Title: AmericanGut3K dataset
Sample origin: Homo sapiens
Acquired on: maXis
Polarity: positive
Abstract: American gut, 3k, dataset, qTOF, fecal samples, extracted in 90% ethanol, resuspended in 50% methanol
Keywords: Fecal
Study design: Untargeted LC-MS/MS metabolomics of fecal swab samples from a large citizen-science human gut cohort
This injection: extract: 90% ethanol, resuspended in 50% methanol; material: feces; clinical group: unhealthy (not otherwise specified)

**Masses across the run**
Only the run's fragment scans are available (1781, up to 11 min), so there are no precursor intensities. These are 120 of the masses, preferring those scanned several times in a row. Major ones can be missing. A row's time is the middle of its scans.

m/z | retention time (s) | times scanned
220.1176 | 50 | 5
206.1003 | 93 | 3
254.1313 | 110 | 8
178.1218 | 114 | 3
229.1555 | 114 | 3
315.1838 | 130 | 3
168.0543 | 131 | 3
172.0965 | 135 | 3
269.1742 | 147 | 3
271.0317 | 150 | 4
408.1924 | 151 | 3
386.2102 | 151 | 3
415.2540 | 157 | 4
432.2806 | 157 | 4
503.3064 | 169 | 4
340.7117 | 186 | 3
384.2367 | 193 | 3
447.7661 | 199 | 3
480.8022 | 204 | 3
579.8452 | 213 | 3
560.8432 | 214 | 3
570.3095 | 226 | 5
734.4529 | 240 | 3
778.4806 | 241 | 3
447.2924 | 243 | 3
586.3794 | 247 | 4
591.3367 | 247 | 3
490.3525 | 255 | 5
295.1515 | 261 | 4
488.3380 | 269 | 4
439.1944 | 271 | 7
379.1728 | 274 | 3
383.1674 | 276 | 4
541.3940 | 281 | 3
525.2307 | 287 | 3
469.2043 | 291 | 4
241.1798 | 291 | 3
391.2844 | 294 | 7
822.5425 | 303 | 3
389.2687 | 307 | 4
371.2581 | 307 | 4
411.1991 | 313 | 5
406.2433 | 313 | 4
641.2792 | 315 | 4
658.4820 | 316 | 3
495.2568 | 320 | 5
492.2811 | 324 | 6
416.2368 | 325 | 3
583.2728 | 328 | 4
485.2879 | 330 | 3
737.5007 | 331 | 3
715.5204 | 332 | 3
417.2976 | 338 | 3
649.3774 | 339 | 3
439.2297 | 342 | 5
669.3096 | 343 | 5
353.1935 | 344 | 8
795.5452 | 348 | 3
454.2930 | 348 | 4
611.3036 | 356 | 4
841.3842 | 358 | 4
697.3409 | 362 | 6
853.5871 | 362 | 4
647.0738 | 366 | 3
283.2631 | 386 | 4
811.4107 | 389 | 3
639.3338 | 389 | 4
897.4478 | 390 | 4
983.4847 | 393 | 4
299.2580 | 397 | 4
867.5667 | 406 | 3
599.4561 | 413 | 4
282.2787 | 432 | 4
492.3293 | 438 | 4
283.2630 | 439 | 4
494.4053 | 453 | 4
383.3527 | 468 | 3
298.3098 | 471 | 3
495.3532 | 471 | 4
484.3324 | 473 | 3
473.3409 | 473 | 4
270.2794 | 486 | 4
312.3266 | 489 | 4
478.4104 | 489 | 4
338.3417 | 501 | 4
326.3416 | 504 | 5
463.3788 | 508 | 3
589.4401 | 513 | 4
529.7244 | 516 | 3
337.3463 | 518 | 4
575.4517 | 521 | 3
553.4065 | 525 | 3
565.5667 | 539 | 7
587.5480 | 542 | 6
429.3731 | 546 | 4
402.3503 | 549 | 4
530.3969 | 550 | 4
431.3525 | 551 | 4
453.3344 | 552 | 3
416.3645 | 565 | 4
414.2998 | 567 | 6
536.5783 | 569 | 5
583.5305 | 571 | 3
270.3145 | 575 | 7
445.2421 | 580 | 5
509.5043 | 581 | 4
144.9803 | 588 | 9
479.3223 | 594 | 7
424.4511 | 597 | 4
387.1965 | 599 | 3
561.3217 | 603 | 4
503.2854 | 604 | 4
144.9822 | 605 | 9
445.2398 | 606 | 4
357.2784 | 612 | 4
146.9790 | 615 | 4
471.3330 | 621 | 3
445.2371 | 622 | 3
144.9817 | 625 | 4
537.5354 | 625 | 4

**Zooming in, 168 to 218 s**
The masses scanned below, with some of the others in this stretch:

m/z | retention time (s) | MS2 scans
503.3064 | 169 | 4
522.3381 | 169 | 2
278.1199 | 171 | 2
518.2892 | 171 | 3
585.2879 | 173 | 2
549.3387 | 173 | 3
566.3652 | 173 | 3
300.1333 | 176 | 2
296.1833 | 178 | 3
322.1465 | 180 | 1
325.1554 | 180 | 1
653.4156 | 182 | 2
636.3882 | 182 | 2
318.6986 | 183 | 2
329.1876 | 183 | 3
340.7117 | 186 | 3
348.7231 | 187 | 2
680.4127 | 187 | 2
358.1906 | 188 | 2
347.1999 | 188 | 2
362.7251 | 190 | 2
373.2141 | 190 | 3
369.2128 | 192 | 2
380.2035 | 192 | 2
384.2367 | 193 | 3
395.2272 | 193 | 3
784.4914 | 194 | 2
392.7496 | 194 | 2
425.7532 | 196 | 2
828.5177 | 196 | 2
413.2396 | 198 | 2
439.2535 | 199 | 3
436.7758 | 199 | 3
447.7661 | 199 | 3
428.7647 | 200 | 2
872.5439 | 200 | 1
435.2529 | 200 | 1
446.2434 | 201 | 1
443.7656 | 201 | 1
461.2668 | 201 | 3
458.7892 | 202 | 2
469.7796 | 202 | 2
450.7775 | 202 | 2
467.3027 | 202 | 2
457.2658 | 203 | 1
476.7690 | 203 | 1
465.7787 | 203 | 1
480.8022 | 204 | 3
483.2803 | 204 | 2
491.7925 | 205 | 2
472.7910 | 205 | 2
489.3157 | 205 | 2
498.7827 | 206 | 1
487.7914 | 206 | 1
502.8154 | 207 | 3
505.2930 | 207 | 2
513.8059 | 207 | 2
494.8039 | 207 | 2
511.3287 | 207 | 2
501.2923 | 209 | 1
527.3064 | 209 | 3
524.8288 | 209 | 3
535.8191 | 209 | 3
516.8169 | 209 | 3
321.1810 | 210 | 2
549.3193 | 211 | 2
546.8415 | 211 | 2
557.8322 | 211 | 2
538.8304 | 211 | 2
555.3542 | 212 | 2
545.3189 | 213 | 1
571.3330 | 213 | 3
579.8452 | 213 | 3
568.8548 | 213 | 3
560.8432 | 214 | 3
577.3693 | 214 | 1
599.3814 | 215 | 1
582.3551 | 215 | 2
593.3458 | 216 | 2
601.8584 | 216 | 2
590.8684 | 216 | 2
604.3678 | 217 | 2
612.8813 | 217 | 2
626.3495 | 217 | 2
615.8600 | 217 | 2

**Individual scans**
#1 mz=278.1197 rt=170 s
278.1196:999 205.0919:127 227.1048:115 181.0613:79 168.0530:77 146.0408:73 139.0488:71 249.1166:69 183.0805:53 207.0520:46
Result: Fragments with one fitting formula: 139.0488 C6H7N2O2+.

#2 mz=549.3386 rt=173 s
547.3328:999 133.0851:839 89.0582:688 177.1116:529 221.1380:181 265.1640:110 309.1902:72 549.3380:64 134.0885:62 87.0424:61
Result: Best ion formula, uncertain: C24H51O13+. What was isolated is the M+2 isotope of that ion. (p = 0.51)

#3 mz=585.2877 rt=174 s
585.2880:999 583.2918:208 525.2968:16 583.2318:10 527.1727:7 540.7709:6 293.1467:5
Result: Best ion formula, uncertain: C24H50KO13+. This scan alone may not settle the call.

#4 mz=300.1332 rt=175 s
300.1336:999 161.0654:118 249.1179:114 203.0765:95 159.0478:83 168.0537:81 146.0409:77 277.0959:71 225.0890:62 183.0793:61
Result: Best ion formula, uncertain: C16H18N3O3+. This scan alone may not settle the call.

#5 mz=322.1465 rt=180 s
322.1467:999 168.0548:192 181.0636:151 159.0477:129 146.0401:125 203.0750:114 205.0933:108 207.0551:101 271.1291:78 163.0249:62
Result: Not annotated.

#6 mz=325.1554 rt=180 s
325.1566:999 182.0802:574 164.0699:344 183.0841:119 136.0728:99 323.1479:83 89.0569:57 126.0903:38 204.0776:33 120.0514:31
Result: Tentative formulas, best first: C16H22FN2O4+ 0.70. Top candidate: [M+H]+ of C16H21FN2O4. Assuming C16H22FN2O4+: assigned ions: 182.0802 C9H12NO3+, 164.0699 C9H10NO2+, 126.0903 C7H12NO+.

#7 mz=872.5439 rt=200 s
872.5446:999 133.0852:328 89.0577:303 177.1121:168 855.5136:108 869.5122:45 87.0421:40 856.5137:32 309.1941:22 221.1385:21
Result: Neutral losses: NH3 to 855.5136. Fragments with one fitting formula: 133.0852 C6H13O3+.

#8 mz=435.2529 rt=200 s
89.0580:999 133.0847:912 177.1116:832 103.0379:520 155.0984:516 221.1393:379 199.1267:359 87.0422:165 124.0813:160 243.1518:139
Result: Fragments with one fitting formula: 103.0379 C4H7O3+.

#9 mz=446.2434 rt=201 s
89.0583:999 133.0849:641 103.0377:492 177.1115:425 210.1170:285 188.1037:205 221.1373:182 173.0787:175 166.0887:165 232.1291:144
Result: Probably not a sample metabolite as such: magnesium adduct ion, MgC14H38N4O10+. (p = 0.69)

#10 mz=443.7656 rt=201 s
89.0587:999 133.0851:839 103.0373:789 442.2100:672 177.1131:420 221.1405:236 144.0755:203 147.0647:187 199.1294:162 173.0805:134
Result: Fragments with one fitting formula: 144.0755 C5H10N3O2+, 89.0587 C4H9O2+.

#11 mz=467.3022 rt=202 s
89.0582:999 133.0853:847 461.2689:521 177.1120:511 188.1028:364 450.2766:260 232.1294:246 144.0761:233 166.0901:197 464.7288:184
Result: Best ion formula, uncertain: C26H43O7+. This scan alone may not settle the call.

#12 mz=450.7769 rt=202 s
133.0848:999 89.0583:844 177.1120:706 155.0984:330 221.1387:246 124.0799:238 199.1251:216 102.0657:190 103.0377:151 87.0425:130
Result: Fragments with one fitting formula: 103.0377 C4H7O3+, 102.0657 C3H8N3O+.

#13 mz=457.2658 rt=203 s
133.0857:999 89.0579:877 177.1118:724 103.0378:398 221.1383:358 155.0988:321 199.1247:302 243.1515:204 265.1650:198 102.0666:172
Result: Best ion formula, uncertain: C20H41O11+. This scan alone may not settle the call. (p = 0.75).
Peaks:
103.0378: C4H7O3+
133.0857: C6H13O3+
221.1383: C10H21O5+

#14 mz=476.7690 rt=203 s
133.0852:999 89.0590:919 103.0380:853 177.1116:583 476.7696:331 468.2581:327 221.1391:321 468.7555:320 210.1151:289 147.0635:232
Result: Fragments with one fitting formula: 133.0852 C6H13O3+, 103.0380 C4H7O3+, 89.0590 C4H9O2+.

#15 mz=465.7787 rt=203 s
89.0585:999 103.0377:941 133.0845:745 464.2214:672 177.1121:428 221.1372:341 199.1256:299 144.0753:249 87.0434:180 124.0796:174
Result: Fragments with one fitting formula: 144.0753 C5H10N3O2+, 103.0377 C4H7O3+, 89.0585 C4H9O2+, 87.0434 C4H7O2+.

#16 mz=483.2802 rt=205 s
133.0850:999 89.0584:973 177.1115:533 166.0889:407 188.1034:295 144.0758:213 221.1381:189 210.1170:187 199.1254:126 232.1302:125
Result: Best ion formula, uncertain: C22H43O11+. This ion alone may not settle the call. (p = 0.59).
Peaks:
89.0584: C4H9O2+
133.0850: C6H13O3+
221.1381: C10H21O5+

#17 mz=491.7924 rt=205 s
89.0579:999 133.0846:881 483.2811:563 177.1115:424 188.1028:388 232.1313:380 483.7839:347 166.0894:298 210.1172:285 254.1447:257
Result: Not annotated.

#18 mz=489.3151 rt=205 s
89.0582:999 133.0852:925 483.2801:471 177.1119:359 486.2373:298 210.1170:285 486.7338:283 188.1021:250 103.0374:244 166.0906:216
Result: Fragments with one fitting formula: 133.0852 C6H13O3+.

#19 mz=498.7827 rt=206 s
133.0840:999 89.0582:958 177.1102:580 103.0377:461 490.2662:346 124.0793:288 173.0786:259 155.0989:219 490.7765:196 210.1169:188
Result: Fragments with one fitting formula: 103.0377 C4H7O3+.

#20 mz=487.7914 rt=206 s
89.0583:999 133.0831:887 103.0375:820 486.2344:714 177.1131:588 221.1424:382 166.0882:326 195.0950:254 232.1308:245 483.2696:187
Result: No confident match or formula.

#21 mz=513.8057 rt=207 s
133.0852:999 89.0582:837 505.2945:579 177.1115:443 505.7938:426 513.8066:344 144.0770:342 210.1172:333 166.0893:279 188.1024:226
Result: Fragments with one fitting formula: 133.0852 C6H13O3+.

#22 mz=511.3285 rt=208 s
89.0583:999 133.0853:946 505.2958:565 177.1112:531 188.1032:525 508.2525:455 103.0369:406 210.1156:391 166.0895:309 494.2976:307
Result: Best ion formula, uncertain: C28H47O8+. This scan alone may not settle the call.

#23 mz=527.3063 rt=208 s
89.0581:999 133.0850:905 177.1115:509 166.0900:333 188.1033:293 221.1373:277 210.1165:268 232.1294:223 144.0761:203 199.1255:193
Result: Best ion formula, uncertain: C24H47O12+. This scan alone may not settle the call.

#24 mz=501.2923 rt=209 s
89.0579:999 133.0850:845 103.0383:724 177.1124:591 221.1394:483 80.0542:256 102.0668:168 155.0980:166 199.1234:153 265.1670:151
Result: Best ion formula, uncertain: C22H45O12+. This scan alone may not settle the call.

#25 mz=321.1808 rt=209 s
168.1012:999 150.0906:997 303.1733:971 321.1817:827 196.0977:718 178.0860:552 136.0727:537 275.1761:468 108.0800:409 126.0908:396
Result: Fragments with one fitting formula: 150.0906 C9H12NO+, 126.0908 C7H12NO+, 108.0800 C7H10N+.

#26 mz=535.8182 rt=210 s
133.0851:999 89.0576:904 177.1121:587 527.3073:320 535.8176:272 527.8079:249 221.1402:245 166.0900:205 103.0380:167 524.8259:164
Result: Fragments with one fitting formula: 103.0380 C4H7O3+.

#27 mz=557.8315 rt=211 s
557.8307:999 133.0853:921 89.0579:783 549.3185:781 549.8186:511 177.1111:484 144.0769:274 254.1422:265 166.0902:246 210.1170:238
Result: Fragments with one fitting formula: 133.0853 C6H13O3+.

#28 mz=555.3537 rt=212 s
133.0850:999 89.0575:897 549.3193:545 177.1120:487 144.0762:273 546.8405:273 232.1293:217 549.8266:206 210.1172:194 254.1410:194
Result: Best ion formula, uncertain: C30H51O9+. This scan alone may not settle the call. Some main peaks are unassigned, so the spectrum may be mixed.

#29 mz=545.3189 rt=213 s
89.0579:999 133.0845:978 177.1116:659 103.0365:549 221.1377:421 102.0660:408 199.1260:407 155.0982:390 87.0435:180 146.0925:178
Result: Best ion formula, uncertain: C24H49O13+. This scan alone may not settle the call.

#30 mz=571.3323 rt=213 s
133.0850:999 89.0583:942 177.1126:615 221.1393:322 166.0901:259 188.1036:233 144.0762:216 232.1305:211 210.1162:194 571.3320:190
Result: Best ion formula, uncertain: C26H51O13+. This ion alone may not settle the call. (p = 0.72).
Peaks:
89.0583: C4H9O2+
133.0850: C6H13O3+
571.3320: C26H51O13+ (precursor)

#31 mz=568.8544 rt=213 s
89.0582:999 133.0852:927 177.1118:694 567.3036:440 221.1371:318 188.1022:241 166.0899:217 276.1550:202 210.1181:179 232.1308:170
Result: Fragments with one fitting formula: 133.0852 C6H13O3+.

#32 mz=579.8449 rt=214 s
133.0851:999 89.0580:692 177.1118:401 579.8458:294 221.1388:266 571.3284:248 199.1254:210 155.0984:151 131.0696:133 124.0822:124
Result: Fragments with one fitting formula: 131.0696 C6H11O3+.

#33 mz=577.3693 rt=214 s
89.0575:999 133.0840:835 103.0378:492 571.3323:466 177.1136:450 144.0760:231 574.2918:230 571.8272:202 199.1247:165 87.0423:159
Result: Fragments with one fitting formula: 144.0760 C5H10N3O2+, 103.0378 C4H7O3+.

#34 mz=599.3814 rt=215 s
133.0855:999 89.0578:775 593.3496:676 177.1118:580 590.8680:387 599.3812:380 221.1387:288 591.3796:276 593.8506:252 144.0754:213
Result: Fragments with one fitting formula: 144.0754 C5H10N3O2+, 133.0855 C6H13O3+.

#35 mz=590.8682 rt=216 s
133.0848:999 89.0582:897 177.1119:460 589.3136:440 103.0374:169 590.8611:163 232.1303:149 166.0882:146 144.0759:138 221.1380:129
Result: Fragments with one fitting formula: 144.0759 C5H10N3O2+.

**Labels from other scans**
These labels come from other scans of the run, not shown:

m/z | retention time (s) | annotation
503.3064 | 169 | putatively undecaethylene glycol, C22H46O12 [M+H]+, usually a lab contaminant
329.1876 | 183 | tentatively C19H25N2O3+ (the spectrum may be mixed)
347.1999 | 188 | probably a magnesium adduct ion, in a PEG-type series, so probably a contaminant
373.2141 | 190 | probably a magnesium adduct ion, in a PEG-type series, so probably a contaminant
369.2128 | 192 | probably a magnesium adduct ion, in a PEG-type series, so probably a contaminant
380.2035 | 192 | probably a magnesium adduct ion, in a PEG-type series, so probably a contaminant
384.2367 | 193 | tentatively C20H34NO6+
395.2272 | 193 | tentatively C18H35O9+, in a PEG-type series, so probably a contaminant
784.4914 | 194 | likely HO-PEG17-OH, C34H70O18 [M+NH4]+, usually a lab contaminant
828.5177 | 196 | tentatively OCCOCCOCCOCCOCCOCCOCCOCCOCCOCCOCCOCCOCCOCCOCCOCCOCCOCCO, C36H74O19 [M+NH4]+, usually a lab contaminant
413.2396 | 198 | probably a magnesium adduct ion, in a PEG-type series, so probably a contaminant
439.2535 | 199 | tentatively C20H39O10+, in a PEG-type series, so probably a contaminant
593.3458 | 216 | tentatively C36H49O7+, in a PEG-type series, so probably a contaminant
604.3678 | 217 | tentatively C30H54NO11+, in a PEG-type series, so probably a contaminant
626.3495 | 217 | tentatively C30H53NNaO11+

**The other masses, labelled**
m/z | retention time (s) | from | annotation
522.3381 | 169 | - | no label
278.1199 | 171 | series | probably an ethoxylated polymer, in a series 44.026 Da apart in neutral mass
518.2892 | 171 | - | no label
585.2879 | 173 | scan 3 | tentatively C24H50KO13+
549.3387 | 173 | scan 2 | perhaps an isotope peak of C24H51O13+
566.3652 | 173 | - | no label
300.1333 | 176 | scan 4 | tentatively C16H18N3O3+
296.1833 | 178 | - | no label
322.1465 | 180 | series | probably an ethoxylated polymer, in a series 44.026 Da apart in neutral mass
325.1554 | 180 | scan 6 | no label
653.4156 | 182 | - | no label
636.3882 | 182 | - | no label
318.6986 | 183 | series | probably an ethoxylated polymer, in a series 44.026 Da apart in neutral mass
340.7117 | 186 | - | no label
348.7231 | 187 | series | probably an ethoxylated polymer, in a series 44.026 Da apart in neutral mass
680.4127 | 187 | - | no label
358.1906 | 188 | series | probably an ethoxylated polymer, in a series 44.026 Da apart in neutral mass
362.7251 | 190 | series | probably an ethoxylated polymer, in a series 44.026 Da apart in neutral mass
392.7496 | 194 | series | probably an ethoxylated polymer, in a series 44.026 Da apart in neutral mass
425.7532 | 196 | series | probably an ethoxylated polymer, in a series 44.026 Da apart in neutral mass
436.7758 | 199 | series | probably an ethoxylated polymer, in a series 44.026 Da apart in neutral mass
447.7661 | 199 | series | probably an ethoxylated polymer, in a series 44.026 Da apart in neutral mass
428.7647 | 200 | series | probably an ethoxylated polymer, in a series 44.026 Da apart in neutral mass
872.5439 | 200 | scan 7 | no label
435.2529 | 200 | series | probably an ethoxylated polymer, in a series 44.026 Da apart in neutral mass
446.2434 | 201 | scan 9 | probably a magnesium adduct ion, in a PEG-type series, so probably a contaminant
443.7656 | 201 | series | probably an ethoxylated polymer, in a series 44.026 Da apart in neutral mass
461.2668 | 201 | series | probably an ethoxylated polymer, in a series 44.026 Da apart in neutral mass
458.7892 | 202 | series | probably an ethoxylated polymer, in a series 44.026 Da apart in neutral mass
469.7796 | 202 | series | probably an ethoxylated polymer, in a series 44.026 Da apart in neutral mass
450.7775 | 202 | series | probably an ethoxylated polymer, in a series 44.026 Da apart in neutral mass
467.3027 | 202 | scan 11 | tentatively C26H43O7+, in a PEG-type series, so probably a contaminant
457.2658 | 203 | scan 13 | tentatively C20H41O11+, in a PEG-type series, so probably a contaminant
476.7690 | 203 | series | probably an ethoxylated polymer, in a series 44.026 Da apart in neutral mass
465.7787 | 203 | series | probably an ethoxylated polymer, in a series 44.026 Da apart in neutral mass
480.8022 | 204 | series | probably an ethoxylated polymer, in a series 44.026 Da apart in neutral mass
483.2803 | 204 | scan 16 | tentatively C22H43O11+, in a PEG-type series, so probably a contaminant
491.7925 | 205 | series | probably an ethoxylated polymer, in a series 44.026 Da apart in neutral mass
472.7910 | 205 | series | probably an ethoxylated polymer, in a series 44.026 Da apart in neutral mass
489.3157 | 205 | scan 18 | no label
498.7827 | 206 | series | probably an ethoxylated polymer, in a series 44.026 Da apart in neutral mass
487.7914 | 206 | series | probably an ethoxylated polymer, in a series 44.026 Da apart in neutral mass
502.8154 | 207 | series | probably an ethoxylated polymer, in a series 44.026 Da apart in neutral mass
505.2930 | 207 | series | probably an ethoxylated polymer, in a series 44.026 Da apart in neutral mass
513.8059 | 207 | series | probably an ethoxylated polymer, in a series 44.026 Da apart in neutral mass
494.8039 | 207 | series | probably an ethoxylated polymer, in a series 44.026 Da apart in neutral mass
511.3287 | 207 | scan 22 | tentatively C28H47O8+, in a PEG-type series, so probably a contaminant
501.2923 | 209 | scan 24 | tentatively C22H45O12+, in a PEG-type series, so probably a contaminant
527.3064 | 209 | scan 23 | tentatively C24H47O12+, in a PEG-type series, so probably a contaminant
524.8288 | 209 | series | probably an ethoxylated polymer, in a series 44.026 Da apart in neutral mass
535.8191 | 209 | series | probably an ethoxylated polymer, in a series 44.026 Da apart in neutral mass
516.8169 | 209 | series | probably an ethoxylated polymer, in a series 44.026 Da apart in neutral mass
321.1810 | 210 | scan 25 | no label
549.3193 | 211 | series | probably an ethoxylated polymer, in a series 44.026 Da apart in neutral mass
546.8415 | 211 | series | probably an ethoxylated polymer, in a series 44.026 Da apart in neutral mass
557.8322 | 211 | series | probably an ethoxylated polymer, in a series 44.026 Da apart in neutral mass
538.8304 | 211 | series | probably an ethoxylated polymer, in a series 44.026 Da apart in neutral mass
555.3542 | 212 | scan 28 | tentatively C30H51O9+ (the spectrum may be mixed), in a PEG-type series, so probably a contaminant
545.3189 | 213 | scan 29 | tentatively C24H49O13+, in a PEG-type series, so probably a contaminant
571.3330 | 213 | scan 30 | tentatively C26H51O13+, in a PEG-type series, so probably a contaminant
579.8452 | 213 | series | probably an ethoxylated polymer, in a series 44.026 Da apart in neutral mass
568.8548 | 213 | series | probably an ethoxylated polymer, in a series 44.026 Da apart in neutral mass
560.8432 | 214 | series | probably an ethoxylated polymer, in a series 44.026 Da apart in neutral mass
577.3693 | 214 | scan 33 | no label
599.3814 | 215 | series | probably an ethoxylated polymer, in a series 44.026 Da apart in neutral mass
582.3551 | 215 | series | probably an ethoxylated polymer, in a series 44.026 Da apart in neutral mass
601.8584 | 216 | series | probably an ethoxylated polymer, in a series 44.026 Da apart in neutral mass
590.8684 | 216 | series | probably an ethoxylated polymer, in a series 44.026 Da apart in neutral mass
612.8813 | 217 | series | probably an ethoxylated polymer, in a series 44.026 Da apart in neutral mass
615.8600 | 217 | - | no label